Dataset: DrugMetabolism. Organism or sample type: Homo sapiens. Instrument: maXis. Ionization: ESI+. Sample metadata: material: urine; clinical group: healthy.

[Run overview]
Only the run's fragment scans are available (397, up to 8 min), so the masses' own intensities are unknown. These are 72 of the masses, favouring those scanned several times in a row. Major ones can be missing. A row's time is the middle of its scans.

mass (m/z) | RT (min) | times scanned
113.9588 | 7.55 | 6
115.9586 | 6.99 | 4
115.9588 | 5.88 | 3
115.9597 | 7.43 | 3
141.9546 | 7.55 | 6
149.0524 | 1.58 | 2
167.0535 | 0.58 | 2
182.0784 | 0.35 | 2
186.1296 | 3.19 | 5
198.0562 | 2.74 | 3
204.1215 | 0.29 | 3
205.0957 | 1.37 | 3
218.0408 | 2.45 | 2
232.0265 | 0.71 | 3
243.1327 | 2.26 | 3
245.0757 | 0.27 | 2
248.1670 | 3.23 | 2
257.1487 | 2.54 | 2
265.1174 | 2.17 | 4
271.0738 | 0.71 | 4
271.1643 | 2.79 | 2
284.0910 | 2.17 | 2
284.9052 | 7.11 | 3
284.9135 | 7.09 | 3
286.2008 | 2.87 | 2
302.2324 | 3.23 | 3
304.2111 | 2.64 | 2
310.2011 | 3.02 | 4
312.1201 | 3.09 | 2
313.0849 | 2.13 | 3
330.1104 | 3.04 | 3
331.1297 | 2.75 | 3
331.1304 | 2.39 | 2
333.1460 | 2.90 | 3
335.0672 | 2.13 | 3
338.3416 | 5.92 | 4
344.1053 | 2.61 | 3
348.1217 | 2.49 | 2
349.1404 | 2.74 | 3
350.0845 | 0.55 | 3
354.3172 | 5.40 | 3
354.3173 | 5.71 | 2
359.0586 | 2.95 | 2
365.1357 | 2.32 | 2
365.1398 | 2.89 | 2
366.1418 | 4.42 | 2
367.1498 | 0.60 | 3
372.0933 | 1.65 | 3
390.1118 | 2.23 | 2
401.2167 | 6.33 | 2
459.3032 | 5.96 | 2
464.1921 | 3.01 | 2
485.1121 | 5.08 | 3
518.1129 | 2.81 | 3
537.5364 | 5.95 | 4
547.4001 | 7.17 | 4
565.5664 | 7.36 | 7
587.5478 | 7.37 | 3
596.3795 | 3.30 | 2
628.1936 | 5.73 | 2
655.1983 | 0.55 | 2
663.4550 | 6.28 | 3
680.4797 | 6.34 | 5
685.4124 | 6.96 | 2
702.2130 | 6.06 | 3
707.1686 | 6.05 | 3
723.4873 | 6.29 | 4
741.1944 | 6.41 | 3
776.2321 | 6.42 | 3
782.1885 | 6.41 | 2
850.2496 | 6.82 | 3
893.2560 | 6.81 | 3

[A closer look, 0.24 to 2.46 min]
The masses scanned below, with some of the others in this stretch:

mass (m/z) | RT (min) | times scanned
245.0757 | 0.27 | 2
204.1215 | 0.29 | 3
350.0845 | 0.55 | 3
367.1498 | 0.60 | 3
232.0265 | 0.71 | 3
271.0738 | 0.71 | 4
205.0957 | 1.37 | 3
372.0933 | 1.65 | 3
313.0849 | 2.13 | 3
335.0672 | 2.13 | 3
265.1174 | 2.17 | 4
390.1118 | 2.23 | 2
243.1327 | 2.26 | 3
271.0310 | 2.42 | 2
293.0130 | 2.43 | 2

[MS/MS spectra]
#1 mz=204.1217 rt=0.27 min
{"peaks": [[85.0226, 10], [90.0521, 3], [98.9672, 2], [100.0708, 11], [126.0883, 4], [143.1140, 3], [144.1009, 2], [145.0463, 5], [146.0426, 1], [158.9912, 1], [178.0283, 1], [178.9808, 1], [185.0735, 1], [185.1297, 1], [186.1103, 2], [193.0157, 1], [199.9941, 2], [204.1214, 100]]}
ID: Composition C9H18NO4+; not identified further.

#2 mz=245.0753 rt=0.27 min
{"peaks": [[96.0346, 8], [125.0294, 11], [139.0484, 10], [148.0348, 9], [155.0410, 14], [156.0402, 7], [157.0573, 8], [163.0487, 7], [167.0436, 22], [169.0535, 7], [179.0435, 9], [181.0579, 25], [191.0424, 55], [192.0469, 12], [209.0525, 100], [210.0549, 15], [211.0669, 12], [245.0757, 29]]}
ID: Likely Pseudouridine, O=c1[nH]cc(C2OC(CO)C(O)C2O)c(=O)[nH]1 (C9H12N2O6, [M+H]+).

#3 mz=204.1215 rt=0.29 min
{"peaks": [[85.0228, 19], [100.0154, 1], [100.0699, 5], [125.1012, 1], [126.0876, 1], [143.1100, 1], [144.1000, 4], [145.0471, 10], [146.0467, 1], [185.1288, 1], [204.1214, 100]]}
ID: Composition C9H18NO4+; not identified further. A better scan would help confirm this.

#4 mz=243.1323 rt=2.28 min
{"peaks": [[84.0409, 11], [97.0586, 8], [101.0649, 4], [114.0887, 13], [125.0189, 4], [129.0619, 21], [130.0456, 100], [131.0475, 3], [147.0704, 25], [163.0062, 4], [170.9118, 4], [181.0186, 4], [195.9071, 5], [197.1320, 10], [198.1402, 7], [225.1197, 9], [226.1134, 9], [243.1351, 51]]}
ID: Composition C11H19N2O4+; not identified further. A better scan would help confirm this. Some main peaks are unassigned, so the spectrum may be mixed.

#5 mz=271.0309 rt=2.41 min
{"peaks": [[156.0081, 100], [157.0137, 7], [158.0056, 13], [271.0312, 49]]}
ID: Likely sulfamethizole, Cc1nnc(NS(=O)(=O)c2ccc(N)cc2)s1 (C9H10N4O2S2, [M+H]+).
Ranked candidates for C9H10N4O2S2 [M+H]+:
sulfamethizole, Cc1nnc(NS(=O)(=O)c2ccc(N)cc2)s1 (0.74)
none of these (0.26)

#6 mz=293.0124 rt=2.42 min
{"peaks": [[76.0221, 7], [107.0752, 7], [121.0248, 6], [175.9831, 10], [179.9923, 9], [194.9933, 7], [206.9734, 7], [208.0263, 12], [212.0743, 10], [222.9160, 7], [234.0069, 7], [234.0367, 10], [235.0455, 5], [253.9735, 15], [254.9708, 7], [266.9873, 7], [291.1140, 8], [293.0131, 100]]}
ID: Appears at about the same time as scan 5, and the two masses fit one molecule, C9H10N4O2S2, as [M+H]+ there and [M+Na]+ here. So this ion is probably C9H10N4NaO2S2+.

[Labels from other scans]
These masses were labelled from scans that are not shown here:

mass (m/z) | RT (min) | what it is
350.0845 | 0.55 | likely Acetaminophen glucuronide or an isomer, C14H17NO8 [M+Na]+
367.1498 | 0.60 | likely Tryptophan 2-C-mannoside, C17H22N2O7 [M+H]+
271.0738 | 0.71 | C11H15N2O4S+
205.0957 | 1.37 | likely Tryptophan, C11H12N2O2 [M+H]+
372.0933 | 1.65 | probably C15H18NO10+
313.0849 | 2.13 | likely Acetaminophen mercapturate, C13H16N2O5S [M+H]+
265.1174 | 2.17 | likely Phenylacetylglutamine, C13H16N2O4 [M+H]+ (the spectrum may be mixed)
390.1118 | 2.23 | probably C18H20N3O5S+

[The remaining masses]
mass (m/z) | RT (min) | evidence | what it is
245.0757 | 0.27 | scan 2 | likely Pseudouridine, C9H12N2O6 [M+H]+
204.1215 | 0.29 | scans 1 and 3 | probably C9H18NO4+
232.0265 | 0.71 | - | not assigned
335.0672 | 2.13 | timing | probably [M+Na]+ of the molecule that gives 313.0849 (likely Acetaminophen mercapturate)
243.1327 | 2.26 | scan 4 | probably C11H19N2O4+ (the spectrum may be mixed)
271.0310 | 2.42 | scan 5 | likely sulfamethizole, C9H10N4O2S2 [M+H]+, often an added standard
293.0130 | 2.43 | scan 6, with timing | probably [M+Na]+ of the molecule that gives 271.0310 (likely sulfamethizole), often an added standard

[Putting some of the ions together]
- At 2.13 min, 2 masses probably come from one molecule, likely Acetaminophen mercapturate (C13H16N2O5S): 313.0849 [M+H]+ and 335.0672 [M+Na]+.
- At 2.42 min, 2 masses probably come from one molecule, likely sulfamethizole (C9H10N4O2S2), often an added standard: 271.0310 [M+H]+ and 293.0130 [M+Na]+.